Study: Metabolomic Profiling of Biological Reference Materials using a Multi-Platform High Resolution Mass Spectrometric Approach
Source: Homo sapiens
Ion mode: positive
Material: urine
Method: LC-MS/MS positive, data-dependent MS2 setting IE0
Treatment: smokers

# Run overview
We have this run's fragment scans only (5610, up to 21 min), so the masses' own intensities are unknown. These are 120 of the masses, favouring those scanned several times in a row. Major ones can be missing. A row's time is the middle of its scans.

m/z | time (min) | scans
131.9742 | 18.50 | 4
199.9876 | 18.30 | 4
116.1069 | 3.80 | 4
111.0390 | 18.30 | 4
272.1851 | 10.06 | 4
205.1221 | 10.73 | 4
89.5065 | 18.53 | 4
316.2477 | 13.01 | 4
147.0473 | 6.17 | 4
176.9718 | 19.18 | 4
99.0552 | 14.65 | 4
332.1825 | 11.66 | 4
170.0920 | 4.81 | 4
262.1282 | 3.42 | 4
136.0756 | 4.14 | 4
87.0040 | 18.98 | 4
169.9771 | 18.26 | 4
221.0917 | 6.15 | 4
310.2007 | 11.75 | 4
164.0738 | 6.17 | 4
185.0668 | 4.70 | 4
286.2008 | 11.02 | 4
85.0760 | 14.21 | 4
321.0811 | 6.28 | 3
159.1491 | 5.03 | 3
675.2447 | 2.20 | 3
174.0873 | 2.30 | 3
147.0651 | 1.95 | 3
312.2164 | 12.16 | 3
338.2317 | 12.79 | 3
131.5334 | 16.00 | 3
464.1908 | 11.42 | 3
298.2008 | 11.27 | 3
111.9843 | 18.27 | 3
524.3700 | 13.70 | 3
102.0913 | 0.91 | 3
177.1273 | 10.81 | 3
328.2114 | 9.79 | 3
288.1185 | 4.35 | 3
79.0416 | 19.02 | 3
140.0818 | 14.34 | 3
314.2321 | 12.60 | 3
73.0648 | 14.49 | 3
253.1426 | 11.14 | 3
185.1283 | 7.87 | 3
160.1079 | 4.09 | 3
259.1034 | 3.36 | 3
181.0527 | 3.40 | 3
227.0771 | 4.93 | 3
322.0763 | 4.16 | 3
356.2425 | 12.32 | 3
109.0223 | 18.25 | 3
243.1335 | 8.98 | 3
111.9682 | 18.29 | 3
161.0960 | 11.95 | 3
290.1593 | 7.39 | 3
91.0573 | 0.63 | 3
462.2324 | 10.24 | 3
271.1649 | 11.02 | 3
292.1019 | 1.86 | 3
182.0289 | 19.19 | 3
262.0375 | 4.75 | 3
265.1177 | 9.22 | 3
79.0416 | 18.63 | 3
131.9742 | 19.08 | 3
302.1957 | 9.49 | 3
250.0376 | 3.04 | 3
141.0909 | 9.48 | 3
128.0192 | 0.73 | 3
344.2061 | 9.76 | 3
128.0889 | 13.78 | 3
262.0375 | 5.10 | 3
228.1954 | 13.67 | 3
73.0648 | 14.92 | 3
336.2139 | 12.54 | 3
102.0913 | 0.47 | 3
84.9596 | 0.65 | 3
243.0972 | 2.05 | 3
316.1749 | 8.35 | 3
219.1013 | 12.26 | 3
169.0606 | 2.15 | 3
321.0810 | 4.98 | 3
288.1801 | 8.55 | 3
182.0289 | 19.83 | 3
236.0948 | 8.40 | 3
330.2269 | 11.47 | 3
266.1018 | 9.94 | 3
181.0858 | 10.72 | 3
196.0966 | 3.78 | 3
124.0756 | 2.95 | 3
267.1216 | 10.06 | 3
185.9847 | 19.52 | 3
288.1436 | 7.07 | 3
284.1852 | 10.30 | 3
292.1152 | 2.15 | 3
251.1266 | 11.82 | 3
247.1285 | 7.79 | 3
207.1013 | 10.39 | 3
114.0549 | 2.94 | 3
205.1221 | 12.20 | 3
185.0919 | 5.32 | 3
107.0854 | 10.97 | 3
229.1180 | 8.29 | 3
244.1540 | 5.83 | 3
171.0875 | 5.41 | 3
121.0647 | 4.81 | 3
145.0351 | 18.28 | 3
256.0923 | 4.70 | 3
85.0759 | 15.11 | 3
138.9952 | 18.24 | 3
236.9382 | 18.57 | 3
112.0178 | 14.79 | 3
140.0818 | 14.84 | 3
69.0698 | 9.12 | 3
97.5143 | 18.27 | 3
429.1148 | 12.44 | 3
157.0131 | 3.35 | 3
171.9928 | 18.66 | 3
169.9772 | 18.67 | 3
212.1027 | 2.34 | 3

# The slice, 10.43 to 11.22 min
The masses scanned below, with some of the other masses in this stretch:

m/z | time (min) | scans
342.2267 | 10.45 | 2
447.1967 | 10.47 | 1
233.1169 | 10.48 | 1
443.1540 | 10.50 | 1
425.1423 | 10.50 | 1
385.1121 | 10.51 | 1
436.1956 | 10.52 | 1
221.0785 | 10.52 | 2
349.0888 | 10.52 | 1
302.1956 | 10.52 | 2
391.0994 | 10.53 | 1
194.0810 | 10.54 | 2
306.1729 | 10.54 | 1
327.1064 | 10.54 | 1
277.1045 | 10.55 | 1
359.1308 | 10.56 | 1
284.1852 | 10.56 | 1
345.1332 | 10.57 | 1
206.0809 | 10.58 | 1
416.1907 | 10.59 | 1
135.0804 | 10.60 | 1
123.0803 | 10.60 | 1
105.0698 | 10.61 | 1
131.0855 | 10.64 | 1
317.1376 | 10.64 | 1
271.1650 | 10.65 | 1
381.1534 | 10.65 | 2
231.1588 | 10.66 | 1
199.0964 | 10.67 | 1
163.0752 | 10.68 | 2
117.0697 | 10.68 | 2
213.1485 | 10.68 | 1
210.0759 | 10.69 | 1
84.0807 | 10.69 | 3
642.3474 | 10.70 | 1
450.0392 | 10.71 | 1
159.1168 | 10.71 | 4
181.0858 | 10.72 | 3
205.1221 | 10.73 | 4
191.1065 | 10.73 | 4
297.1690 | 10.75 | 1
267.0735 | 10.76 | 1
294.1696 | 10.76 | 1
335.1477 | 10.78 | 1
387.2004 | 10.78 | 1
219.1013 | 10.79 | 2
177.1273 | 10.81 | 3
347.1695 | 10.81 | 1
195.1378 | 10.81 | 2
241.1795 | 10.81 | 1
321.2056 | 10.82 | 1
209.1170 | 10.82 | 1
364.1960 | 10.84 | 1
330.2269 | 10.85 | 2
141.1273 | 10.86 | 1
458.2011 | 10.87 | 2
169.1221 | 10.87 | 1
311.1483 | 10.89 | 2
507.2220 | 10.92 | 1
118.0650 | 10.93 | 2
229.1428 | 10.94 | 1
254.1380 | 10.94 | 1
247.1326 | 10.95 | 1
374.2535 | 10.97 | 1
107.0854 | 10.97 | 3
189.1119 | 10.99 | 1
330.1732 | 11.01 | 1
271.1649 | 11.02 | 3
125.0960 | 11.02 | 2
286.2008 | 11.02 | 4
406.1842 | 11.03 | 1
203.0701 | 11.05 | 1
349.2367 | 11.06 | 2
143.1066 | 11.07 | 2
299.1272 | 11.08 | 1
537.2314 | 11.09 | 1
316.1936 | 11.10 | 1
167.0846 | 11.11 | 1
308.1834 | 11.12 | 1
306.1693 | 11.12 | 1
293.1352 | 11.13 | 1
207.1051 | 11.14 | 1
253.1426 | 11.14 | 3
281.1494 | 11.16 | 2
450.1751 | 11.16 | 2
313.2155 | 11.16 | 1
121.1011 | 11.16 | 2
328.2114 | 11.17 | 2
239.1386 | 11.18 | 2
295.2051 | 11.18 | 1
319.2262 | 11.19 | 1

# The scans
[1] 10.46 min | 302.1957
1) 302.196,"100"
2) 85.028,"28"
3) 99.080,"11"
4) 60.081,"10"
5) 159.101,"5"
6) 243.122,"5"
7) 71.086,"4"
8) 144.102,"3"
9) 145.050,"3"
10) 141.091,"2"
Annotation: Level 3: CAR 8:1;O | C15H27NO5 | [M+H]+.
Peak formulas, by exact mass:
302.196 = precursor
243.122 = C12H19O5+ (loss of C3H9N)
159.101 = C8H15O3+
145.050 = C6H9O4+
144.102 = C7H14NO2+
141.091 = C8H13O2+
99.080 = C6H11O+
85.028 = C4H5O2+
71.086 = C5H11+
60.081 = C3H10N+

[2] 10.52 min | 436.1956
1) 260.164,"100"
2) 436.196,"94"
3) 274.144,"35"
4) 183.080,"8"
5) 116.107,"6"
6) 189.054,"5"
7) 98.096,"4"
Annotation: The ion is C22H30NO8+. Confidence 1.00.
Peak formulas, by exact mass:
436.196 = precursor
274.144 = C16H20NO3+
260.164 = C16H22NO2+
189.054 = C11H9O3+
183.080 = C13H11O+
116.107 = C6H14NO+

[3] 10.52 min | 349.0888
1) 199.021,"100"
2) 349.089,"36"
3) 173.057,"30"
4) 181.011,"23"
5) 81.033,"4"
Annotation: C15H18NaO8+; most likely C15H18O8 as [M+Na]+. No structure assigned. Confidence 0.99. Likely class: Organooxygen compounds.
Peak formulas, by exact mass:
349.089 = precursor
199.021 = C6H8NaO6+
181.011 = C6H6NaO5+
173.057 = C9H10NaO2+
81.033 = C5H5O+

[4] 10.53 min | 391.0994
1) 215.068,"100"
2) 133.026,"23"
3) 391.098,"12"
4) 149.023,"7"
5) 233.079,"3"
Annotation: C17H20NaO9+; most likely C17H20O9 as [M+Na]+. No structure assigned. Confidence 0.79. Likely class: Organooxygen compounds.
Peak formulas, by exact mass:
391.098 = precursor
215.068 = C11H12NaO3+
149.023 = C8H5O3+
133.026 = C6H6NaO2+

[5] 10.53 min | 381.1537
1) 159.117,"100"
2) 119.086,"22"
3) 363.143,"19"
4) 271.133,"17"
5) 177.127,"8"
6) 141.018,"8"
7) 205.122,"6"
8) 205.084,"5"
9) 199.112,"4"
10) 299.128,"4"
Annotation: The ion is C19H25O8+. Confidence 0.99.
Peak formulas, by exact mass:
363.143 = C19H23O7+ (loss of H2O)
271.133 = C17H19O3+
205.122 = C13H17O2+
199.112 = C14H15O+
177.127 = C12H17O+
159.117 = C12H15+
141.018 = C6H5O4+
119.086 = C9H11+

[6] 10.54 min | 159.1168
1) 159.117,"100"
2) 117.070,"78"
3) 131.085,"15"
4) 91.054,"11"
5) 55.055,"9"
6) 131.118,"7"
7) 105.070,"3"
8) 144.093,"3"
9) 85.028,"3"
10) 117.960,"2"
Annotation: The ion is C12H15+. May be an in-source fragment. Confidence 0.99.
Peak formulas, by exact mass:
159.117 = precursor
131.085 = C10H11+ (loss of C2H4)
117.070 = C9H9+ (loss of C3H6)
105.070 = C8H9+ (loss of C4H6)
91.054 = C7H7+ (loss of C5H8)
55.055 = C4H7+

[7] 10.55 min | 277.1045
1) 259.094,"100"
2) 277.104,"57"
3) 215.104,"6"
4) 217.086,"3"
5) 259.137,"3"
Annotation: C13H18NaO5+; most likely C13H18O5 as [M+Na]+. No structure assigned. Confidence 0.91.
Peak formulas, by exact mass:
277.104 = precursor
259.094 = C13H16NaO4+ (loss of H2O)
215.104 = C12H16NaO2+ (loss of CH2O3)

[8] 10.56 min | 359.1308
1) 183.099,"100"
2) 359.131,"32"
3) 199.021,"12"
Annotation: C14H24NaO9+; most likely C14H24O9 as [M+Na]+. No structure assigned. Confidence 0.99.
Peak formulas, by exact mass:
359.131 = precursor
199.021 = C6H8NaO6+
183.099 = C8H16NaO3+

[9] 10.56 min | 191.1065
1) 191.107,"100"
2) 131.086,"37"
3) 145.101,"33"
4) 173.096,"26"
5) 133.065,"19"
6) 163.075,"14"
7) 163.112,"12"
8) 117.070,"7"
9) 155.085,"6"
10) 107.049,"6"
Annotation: The ion is C12H15O2+. Confidence 1.00.
Peak formulas, by exact mass:
191.107 = precursor
173.096 = C12H13O+ (loss of H2O)
163.112 = C11H15O+ (loss of CO)
163.075 = C10H11O2+ (loss of C2H4)
155.085 = C12H11+ (loss of 2 H2O)
145.101 = C11H13+ (loss of CH2O2)
133.065 = C9H9O+ (loss of C3H6O)
131.086 = C10H11+ (loss of C2H4O2)
117.070 = C9H9+ (loss of C3H6O2)
107.049 = C7H7O+ (loss of C5H8O)
Candidates, with the chance of each:
CCC=Cc1oc(O)c2c1CCC=C2 as [M+H]+, p=9%
O=C1CC2CCC(=O)C2CC=CCCO1 as [M+H-H2O]+, p=5%
O=C(O)CCCCCCC1=CC=CC1=O as [M+H-H2O]+ (in silico), p=4%
something else, p=82%

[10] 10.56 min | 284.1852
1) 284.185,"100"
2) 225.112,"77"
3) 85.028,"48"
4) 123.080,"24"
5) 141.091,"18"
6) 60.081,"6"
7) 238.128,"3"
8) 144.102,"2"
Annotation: Level 3: CAR 8:2 | C15H25NO4 | [M+H]+.
Peak formulas, by exact mass:
284.185 = precursor
225.112 = C12H17O4+ (loss of C3H9N)
141.091 = C8H13O2+
123.080 = C8H11O+
85.028 = C4H5O2+
60.081 = C3H10N+

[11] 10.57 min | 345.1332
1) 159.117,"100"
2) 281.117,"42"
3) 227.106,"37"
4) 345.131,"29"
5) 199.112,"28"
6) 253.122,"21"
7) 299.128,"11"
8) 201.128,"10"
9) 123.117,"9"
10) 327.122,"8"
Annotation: The ion is C19H21O6+. Confidence 0.99.
Peak formulas, by exact mass:
345.131 = precursor
327.122 = C19H19O5+ (loss of H2O)
299.128 = C18H19O4+ (loss of CH2O2)
281.117 = C18H17O3+ (loss of CH2O2 + H2O)
253.122 = C17H17O2+ (loss of C2H4O4)
227.106 = C15H15O2+
201.128 = C14H17O+
199.112 = C14H15O+
159.117 = C12H15+
123.117 = C9H15+

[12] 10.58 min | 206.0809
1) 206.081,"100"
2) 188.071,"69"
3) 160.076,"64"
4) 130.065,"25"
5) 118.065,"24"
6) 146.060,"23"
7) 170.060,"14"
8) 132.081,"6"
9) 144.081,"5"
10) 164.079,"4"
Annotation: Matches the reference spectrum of Indolelactic acid. Formula C11H11NO3, ion [M+H]+, structure O=C(O)C(O)Cc1c[nH]c2ccccc12. Stereochemistry is not determined. (Organoheterocyclic compounds / Indoles and derivatives).
Peak formulas, by exact mass:
206.081 = precursor
188.071 = C11H10NO2+ (loss of H2O)
170.060 = C11H8NO+ (loss of 2 H2O)
160.076 = C10H10NO+ (loss of CH2O2)
146.060 = C9H8NO+ (loss of C2H4O2)
144.081 = C10H10N+ (loss of CH2O3)
132.081 = C9H10N+ (loss of C2H2O3)
130.065 = C9H8N+ indolylmethyl (quinolinium)
118.065 = C8H8N+ (loss of C3H4O3)

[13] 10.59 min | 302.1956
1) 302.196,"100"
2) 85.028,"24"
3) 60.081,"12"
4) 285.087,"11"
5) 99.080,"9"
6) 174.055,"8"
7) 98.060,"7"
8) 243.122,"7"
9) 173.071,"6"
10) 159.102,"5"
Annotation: Lipid: CAR 8:1;O (C15H27NO5, [M+H]+).
Peak formulas, by exact mass:
302.196 = precursor
243.122 = C12H19O5+ (loss of C3H9N)
159.102 = C8H15O3+
99.080 = C6H11O+
98.060 = C5H8NO+
85.028 = C4H5O2+
60.081 = C3H10N+

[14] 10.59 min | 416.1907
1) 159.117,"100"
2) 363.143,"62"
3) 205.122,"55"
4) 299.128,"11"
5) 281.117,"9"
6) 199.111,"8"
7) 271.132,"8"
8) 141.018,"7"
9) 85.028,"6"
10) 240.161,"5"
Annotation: C19H30NO9+; most likely C19H26O9 as [M+NH4]+. No structure assigned. Confidence 0.94.
Peak formulas, by exact mass:
363.143 = C19H23O7+ (loss of 2 H2O + NH3)
299.128 = C18H19O4+
281.117 = C18H17O3+
205.122 = C13H17O2+
199.111 = C14H15O+
159.117 = C12H15+
141.018 = C6H5O4+
85.028 = C4H5O2+

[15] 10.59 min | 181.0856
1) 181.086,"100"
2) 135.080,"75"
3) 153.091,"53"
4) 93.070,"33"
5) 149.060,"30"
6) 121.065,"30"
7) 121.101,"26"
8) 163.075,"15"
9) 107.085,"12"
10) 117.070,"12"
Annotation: The ion is C10H13O3+. Confidence 1.00.
Peak formulas, by exact mass:
181.086 = precursor
163.075 = C10H11O2+ (loss of H2O)
153.091 = C9H13O2+ (loss of CO)
149.060 = C9H9O2+ (loss of CH4O)
135.080 = C9H11O+ (loss of CH2O2)
121.065 = C8H9O+ (loss of C2H4O2)
117.070 = C9H9+ (loss of CH2O2 + H2O)
107.085 = C8H11+ (loss of C2H2O3)
93.070 = C7H9+ (loss of C3H4O3)

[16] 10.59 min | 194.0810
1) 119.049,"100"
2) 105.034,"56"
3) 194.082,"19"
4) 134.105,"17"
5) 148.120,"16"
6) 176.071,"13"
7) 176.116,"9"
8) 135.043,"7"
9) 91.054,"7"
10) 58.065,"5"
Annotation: C10H12NO3+; most likely C10H11NO3 as [M+H]+. No structure assigned. Confidence 0.99.
Peak formulas, by exact mass:
194.082 = precursor
176.071 = C10H10NO2+ (loss of H2O)
135.043 = C8H7O2+ (loss of C2H5NO)
119.049 = C8H7O+ (loss of C2H5NO2)
105.034 = C7H5O+ (loss of C3H7NO2)
91.054 = C7H7+
58.065 = C3H8N+
Candidates for C10H11NO3 [M+H]+, with the chance of each:
4-Methylhippuric acid, Cc1ccc(C(=O)NCC(=O)O)cc1, p=17%
2-Methylhippuric Acid, Cc1ccccc1C(=O)NCC(=O)O, p=8%
3-Methylhippuric acid, Cc1cccc(C(=O)NCC(=O)O)c1, p=5%
something else, p=70%

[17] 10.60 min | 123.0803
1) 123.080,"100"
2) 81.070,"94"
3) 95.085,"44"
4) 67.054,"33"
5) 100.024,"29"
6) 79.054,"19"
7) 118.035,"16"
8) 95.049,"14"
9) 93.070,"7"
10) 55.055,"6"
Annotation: The ion is C8H11O+. May be an in-source fragment. Confidence 1.00.
Peak formulas, by exact mass:
123.080 = precursor
95.085 = C7H11+ (loss of CO)
95.049 = C6H7O+ (loss of C2H4)
93.070 = C7H9+ (loss of CH2O)
81.070 = C6H9+ (loss of C2H2O)
79.054 = C6H7+ (loss of C2H4O)
67.054 = C5H7+ (loss of C3H4O)
55.055 = C4H7+ (loss of C4H4O)

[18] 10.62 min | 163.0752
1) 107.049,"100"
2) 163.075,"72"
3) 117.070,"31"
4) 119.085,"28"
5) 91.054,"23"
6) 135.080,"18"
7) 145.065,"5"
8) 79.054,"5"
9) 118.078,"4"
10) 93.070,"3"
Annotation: The ion is C10H11O2+. May be an in-source fragment. Confidence 1.00.
Peak formulas, by exact mass:
163.075 = precursor
145.065 = C10H9O+ (loss of H2O)
135.080 = C9H11O+ (loss of CO)
119.085 = C9H11+ (loss of CO2)
117.070 = C9H9+ (loss of CH2O2)
107.049 = C7H7O+ (loss of C3H4O)
91.054 = C7H7+ (loss of C3H4O2)
79.054 = C6H7+ (loss of C4H4O2)

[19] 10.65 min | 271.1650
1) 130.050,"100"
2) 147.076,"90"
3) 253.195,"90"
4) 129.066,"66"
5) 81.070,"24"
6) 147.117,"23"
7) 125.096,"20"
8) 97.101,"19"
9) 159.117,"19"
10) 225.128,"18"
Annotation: Fragments with one fitting formula: 159.117 C12H15+, 147.117 C11H15+, 147.076 C5H11N2O3+, 130.050 C5H8NO3+, 129.066 C5H9N2O2+, 125.096 C8H13O+, 97.101 C7H13+, 81.070 C6H9+. No confident formula. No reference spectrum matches.

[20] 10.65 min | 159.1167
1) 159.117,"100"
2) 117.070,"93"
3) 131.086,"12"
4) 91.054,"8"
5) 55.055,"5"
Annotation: The ion is C12H15+. May be an in-source fragment. Confidence 0.99.
Peak formulas, by exact mass:
159.117 = precursor
131.086 = C10H11+ (loss of C2H4)
117.070 = C9H9+ (loss of C3H6)
91.054 = C7H7+ (loss of C5H8)
55.055 = C4H7+

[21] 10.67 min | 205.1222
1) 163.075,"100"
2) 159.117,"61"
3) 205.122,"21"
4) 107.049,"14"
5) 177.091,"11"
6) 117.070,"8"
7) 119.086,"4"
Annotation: The ion is C13H17O2+. Confidence 1.00. Likely class: Phenylpropanoic acids.
Peak formulas, by exact mass:
205.122 = precursor
177.091 = C11H13O2+ (loss of C2H4)
163.075 = C10H11O2+ (loss of C3H6)
159.117 = C12H15+ (loss of CH2O2)
119.086 = C9H11+ (loss of C4H6O2)
117.070 = C9H9+ (loss of C4H8O2)
107.049 = C7H7O+ (loss of C6H10O)

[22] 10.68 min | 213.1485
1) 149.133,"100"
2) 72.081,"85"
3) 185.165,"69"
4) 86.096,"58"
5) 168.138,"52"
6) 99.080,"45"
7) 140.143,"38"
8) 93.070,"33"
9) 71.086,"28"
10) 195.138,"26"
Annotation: Neutral losses: H2O to 195.138, CH2O2 + H2O to 149.133. Fragments with one fitting formula: 168.138 C10H18NO+, 149.133 C11H17+, 140.143 C9H18N+, 99.080 C6H11O+, 93.070 C7H9+, 71.086 C5H11+. No confident formula. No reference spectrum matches.

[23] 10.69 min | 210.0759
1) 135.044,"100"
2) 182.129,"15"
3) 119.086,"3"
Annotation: The ion is C10H12NO4+. Confidence 0.93.
Peak formulas, by exact mass:
135.044 = C8H7O2+ (loss of C2H5NO2)

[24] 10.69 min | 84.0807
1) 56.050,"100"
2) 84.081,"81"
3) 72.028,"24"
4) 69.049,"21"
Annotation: C5H10N+; most likely C5H9N as [M+H]+. No structure assigned. Confidence 0.97.
Peak formulas, by exact mass:
84.081 = precursor
56.050 = C3H6N+ (loss of C2H4)
Candidates for C5H9N [M+H]+, with the chance of each:
Pentanenitrile, CCCCC#N, p=33%
2-Methylbutyronitrile, CCC(C)C#N, p=7%
1-methyl-1-azaspiro[2.2]pentane, CN1CC12CC2, p=4%
something else, p=56%

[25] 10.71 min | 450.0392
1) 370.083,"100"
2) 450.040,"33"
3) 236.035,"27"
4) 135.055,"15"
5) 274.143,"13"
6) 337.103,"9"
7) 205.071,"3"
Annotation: [M+H]+ of C16H14F3N3O5S2; a weak lead is Cc1c(OCC(F)(F)F)ccnc1CSc1nc2ccc(OS(=O)(=O)O)cc2[nH]1 or something close to it. Confidence 0.51.
Peak formulas, by exact mass:
450.040 = precursor
370.083 = C16H15F3N3O2S+ (loss of SO3)
135.055 = C7H7N2O+
Candidates for C16H14F3N3O5S2 [M+H]+, with the chance of each:
Cc1c(OCC(F)(F)F)ccnc1CSc1nc2ccc(OS(=O)(=O)O)cc2[nH]1, p=26%
Cc1c(OCC(F)(F)F)ccnc1CSc1nc2c(OS(=O)(=O)O)cccc2[nH]1, p=21%
something else, p=53%

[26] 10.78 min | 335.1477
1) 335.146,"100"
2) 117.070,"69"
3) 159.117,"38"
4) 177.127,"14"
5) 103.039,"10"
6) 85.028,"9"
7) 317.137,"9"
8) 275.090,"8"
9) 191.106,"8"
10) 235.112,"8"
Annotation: Neutral losses: H2O to 317.137, C6H8O6 to 159.117. Tentative formulas, best first: C18H23O6+, score 0.81. The first would be C18H22O6 as [M+H]+. Assuming C18H23O6+: assigned product ions: 275.090 C15H15O5+, 235.112 C17H15O+, 191.106 C12H15O2+, 177.127 C12H17O+, 159.117 C12H15+, 117.070 C9H9+, 103.039 C4H7O3+, 85.028 C4H5O2+. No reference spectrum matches.

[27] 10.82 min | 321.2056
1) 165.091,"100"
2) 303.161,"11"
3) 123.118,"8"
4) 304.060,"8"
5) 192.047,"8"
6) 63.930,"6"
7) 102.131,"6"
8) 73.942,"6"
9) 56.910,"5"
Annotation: [M+H]+ of C19H28O4, probably 5'-Carboxy-alpha-chromanol, Cc1c(C)c2c(c(C)c1O)CCC(C)(CCCC(C)C(=O)O)O2. Confidence 0.72. Likely class: Benzopyrans.
Peak formulas, by exact mass:
165.091 = C10H13O2+
Candidates for C19H28O4 [M+H]+, with the chance of each:
5'-Carboxy-alpha-chromanol, Cc1c(C)c2c(c(C)c1O)CCC(C)(CCCC(C)C(=O)O)O2, p=72%
Cc1c(C)c2c(c(C)c1O)CCC(C)(CCC(=O)OC(C)C)O2, p=3%
something else, p=25%

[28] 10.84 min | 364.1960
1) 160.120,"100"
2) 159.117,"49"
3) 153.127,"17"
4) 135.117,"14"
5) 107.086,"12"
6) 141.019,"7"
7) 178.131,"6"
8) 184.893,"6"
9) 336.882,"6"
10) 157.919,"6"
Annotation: The ion is C16H30NO8+. This ion alone may not settle the call.

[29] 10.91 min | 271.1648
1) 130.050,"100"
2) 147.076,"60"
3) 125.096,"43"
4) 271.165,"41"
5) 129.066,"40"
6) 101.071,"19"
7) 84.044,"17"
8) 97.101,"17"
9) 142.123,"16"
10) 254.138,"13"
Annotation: [M+H]+ of FA 8:1 amide of glutamine, C13H22N2O4; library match, given at the level the spectrum supports. Class: N-acyl amide.
Peak formulas, by exact mass:
271.165 = precursor
254.138 = C13H20NO4+ (loss of NH3)
147.076 = C5H11N2O3+
142.123 = C8H16NO+
130.050 = C5H8NO3+
129.066 = C5H9N2O2+
125.096 = C8H13O+
101.071 = C4H9N2O+
97.101 = C7H13+
84.044 = C4H6NO+

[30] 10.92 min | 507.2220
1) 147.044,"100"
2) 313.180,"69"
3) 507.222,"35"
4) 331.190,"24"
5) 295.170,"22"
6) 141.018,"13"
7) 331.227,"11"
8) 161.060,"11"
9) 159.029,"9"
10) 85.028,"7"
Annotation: The ion is C26H35O10+. Confidence 0.91.
Peak formulas, by exact mass:
507.222 = precursor
331.227 = C21H31O3+
331.190 = C20H27O4+
313.180 = C20H25O3+
295.170 = C20H23O2+
161.060 = C10H9O2+
159.029 = C6H7O5+
147.044 = C9H7O2+
141.018 = C6H5O4+
85.028 = C4H5O2+

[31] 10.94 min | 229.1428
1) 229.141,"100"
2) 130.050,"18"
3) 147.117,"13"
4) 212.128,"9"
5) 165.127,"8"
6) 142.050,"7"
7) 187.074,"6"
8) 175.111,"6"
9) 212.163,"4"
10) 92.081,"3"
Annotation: Neutral losses: 3 H2O to 175.111, CH2O2 + H2O to 165.127. Fragments with one fitting formula: 165.127 C11H17O+. No confident formula. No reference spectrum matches.

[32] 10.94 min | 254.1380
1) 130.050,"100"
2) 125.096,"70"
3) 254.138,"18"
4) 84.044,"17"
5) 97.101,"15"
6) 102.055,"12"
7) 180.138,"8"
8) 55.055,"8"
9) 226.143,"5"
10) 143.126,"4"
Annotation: Appears at about the same time as scan 29, and the two masses fit one molecule, C13H22N2O4, as [M+H]+ there and [M+H-NH3]+ here. That would make the ion C13H20NO4+.
Peak formulas, by exact mass:
254.138 = precursor
226.143 = C12H20NO3+ (loss of CO)
180.138 = C11H18NO+ (loss of C2H2O3)
130.050 = C5H8NO3+
125.096 = C8H13O+
102.055 = C4H8NO2+
97.101 = C7H13+
84.044 = C4H6NO+
55.055 = C4H7+

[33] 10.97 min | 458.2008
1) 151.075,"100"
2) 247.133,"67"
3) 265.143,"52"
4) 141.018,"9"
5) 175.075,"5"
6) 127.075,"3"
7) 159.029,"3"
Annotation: C21H32NO10+; most likely C21H28O10 as [M+NH4]+. No structure assigned. Confidence 1.00. Likely class: Organooxygen compounds.
Peak formulas, by exact mass:
265.143 = C15H21O4+
247.133 = C15H19O3+
175.075 = C11H11O2+
151.075 = C9H11O2+
141.018 = C6H5O4+
Candidates for C21H28O10 [M+NH4]+, with the chance of each:
gamma-CEHC glucuronide, Cc1c(OC2OC(C(=O)O)C(O)C(O)C2O)cc2c(c1C)OC(C)(CCC(=O)O)CC2, p=45%
something else, p=55%

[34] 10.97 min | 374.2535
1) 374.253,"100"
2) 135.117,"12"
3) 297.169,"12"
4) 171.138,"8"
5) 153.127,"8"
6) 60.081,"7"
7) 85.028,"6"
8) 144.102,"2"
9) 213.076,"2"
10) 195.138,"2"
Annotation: Fragments are those of a acylcarnitine. Mass fits CAR 12:1;O2, C19H35NO6, as [M+H]+.
Peak formulas, by exact mass:
374.253 = precursor
297.169 = C16H25O5+
195.138 = C12H19O2+
171.138 = C10H19O2+
153.127 = C10H17O+
144.102 = C7H14NO2+
135.117 = C10H15+
85.028 = C4H5O2+
60.081 = C3H10N+

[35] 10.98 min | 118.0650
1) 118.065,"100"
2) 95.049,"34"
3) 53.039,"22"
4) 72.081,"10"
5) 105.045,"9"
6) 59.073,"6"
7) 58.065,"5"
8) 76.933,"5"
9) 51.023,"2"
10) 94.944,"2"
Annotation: The ion is C8H8N+.

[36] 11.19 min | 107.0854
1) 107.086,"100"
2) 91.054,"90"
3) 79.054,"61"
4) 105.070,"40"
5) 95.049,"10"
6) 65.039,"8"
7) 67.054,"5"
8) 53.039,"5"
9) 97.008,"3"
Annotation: The ion is C8H11+. Confidence 1.00.
Peak formulas, by exact mass:
107.086 = precursor
91.054 = C7H7+ (loss of CH4)
79.054 = C6H7+ (loss of C2H4)
67.054 = C5H7+ (loss of C3H4)
65.039 = C5H5+ (loss of C3H6)
53.039 = C4H5+ (loss of C4H6)

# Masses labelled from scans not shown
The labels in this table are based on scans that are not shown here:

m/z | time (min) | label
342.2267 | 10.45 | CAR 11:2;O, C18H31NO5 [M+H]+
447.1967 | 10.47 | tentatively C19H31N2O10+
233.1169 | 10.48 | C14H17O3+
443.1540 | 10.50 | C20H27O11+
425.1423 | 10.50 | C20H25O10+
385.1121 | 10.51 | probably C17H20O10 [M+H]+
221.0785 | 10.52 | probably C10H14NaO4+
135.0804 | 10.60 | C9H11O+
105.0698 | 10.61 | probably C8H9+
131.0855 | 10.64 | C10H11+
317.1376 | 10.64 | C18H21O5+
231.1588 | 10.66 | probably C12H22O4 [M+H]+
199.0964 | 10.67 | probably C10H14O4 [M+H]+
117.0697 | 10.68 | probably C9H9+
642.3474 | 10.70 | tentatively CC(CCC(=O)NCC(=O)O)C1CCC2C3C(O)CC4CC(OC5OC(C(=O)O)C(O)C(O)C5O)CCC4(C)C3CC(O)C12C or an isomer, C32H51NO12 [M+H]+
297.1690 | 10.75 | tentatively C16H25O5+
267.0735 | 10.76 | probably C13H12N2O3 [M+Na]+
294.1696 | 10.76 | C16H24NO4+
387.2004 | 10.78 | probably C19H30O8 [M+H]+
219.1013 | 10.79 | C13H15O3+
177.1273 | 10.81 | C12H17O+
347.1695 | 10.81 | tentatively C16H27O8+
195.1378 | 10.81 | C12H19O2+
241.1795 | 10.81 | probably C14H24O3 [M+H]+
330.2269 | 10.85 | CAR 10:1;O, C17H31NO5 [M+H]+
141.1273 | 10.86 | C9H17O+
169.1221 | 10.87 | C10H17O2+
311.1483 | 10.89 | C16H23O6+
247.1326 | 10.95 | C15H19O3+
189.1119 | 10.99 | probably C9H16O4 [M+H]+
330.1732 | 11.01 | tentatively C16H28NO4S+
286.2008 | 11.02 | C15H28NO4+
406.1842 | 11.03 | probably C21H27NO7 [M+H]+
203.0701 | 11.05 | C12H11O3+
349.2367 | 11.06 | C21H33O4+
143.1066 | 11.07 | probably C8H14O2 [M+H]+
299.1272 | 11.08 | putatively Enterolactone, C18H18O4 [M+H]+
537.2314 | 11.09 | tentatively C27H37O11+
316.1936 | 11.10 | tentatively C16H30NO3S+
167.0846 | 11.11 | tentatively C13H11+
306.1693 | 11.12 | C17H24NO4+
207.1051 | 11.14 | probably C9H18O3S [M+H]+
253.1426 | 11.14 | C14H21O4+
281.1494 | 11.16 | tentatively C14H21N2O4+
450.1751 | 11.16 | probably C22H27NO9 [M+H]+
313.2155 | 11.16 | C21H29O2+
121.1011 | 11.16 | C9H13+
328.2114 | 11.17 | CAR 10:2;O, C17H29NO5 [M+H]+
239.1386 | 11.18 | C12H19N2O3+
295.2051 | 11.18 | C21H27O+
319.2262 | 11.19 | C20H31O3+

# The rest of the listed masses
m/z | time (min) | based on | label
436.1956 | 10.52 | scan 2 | C22H30NO8+
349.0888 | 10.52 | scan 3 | probably C15H18O8 [M+Na]+
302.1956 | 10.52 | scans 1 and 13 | CAR 8:1;O, C15H27NO5 [M+H]+
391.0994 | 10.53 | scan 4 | probably C17H20O9 [M+Na]+
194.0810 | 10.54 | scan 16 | probably C10H11NO3 [M+H]+
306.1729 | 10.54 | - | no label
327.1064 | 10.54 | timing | probably [M+H]+ of the molecule that gives 349.0888 (C15H18O8)
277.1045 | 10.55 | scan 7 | probably C13H18O5 [M+Na]+
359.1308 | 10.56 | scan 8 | probably C14H24O9 [M+Na]+
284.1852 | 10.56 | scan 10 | CAR 8:2, C15H25NO4 [M+H]+
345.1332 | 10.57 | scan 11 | C19H21O6+
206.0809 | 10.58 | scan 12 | putatively Indolelactic acid, C11H11NO3 [M+H]+
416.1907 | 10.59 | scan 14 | probably C19H26O9 [M+NH4]+
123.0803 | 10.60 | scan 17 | C8H11O+
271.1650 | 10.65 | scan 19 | no label
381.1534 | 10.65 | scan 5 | C19H25O8+
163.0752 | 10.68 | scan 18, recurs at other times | C10H11O2+ (perhaps background, or a peak's tail)
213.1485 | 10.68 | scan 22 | no label
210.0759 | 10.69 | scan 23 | C10H12NO4+
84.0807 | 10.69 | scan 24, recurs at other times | probably C5H9N [M+H]+ (perhaps background, or a peak's tail)
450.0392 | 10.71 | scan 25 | tentatively Cc1c(OCC(F)(F)F)ccnc1CSc1nc2ccc(OS(=O)(=O)O)cc2[nH]1 or an isomer, C16H14F3N3O5S2 [M+H]+
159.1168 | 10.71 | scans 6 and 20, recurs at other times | C12H15+ (perhaps background, or a peak's tail)
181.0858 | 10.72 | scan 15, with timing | probably [M+H-H2O]+ of the molecule that gives 199.0964 (C10H14O4)
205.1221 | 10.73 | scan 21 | C13H17O2+
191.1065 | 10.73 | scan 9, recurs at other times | C12H15O2+ (perhaps background, or a peak's tail)
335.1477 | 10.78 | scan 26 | no label
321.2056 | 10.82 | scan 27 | likely 5'-Carboxy-alpha-chromanol, C19H28O4 [M+H]+
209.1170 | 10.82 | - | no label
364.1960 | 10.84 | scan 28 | probably C16H30NO8+
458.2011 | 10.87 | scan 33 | probably C21H28O10 [M+NH4]+
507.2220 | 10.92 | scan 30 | C26H35O10+
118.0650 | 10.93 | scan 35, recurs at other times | probably C8H8N+ (perhaps background, or a peak's tail)
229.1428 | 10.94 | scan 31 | no label
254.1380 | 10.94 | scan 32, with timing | probably [M+H-NH3]+ of the molecule that gives 271.1649 (putatively FA 8:1 amide of glutamine)
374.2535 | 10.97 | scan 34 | CAR 12:1;O2, C19H35NO6 [M+H]+
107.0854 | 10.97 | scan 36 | C8H11+
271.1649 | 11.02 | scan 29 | putatively FA 8:1 amide of glutamine, C13H22N2O4 [M+H]+
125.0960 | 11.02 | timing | probably [M+H-H2O]+ of the molecule that gives 143.1066 (C8H14O2)
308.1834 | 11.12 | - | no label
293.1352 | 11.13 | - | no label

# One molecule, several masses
- At 10.52 min, 2 masses probably come from one molecule, C15H18O8: 349.0888 [M+Na]+ and 327.1064 [M+H]+.
- At 10.67 min, 2 masses probably come from one molecule, C10H14O4: 199.0964 [M+H]+ and 181.0858 [M+H-H2O]+.
- At 11.02 min, 2 masses probably come from one molecule, putatively FA 8:1 amide of glutamine (C13H22N2O4): 271.1649 [M+H]+ and 254.1380 [M+H-NH3]+.
- At 11.07 min, 2 masses probably come from one molecule, C8H14O2: 143.1066 [M+H]+ and 125.0960 [M+H-H2O]+.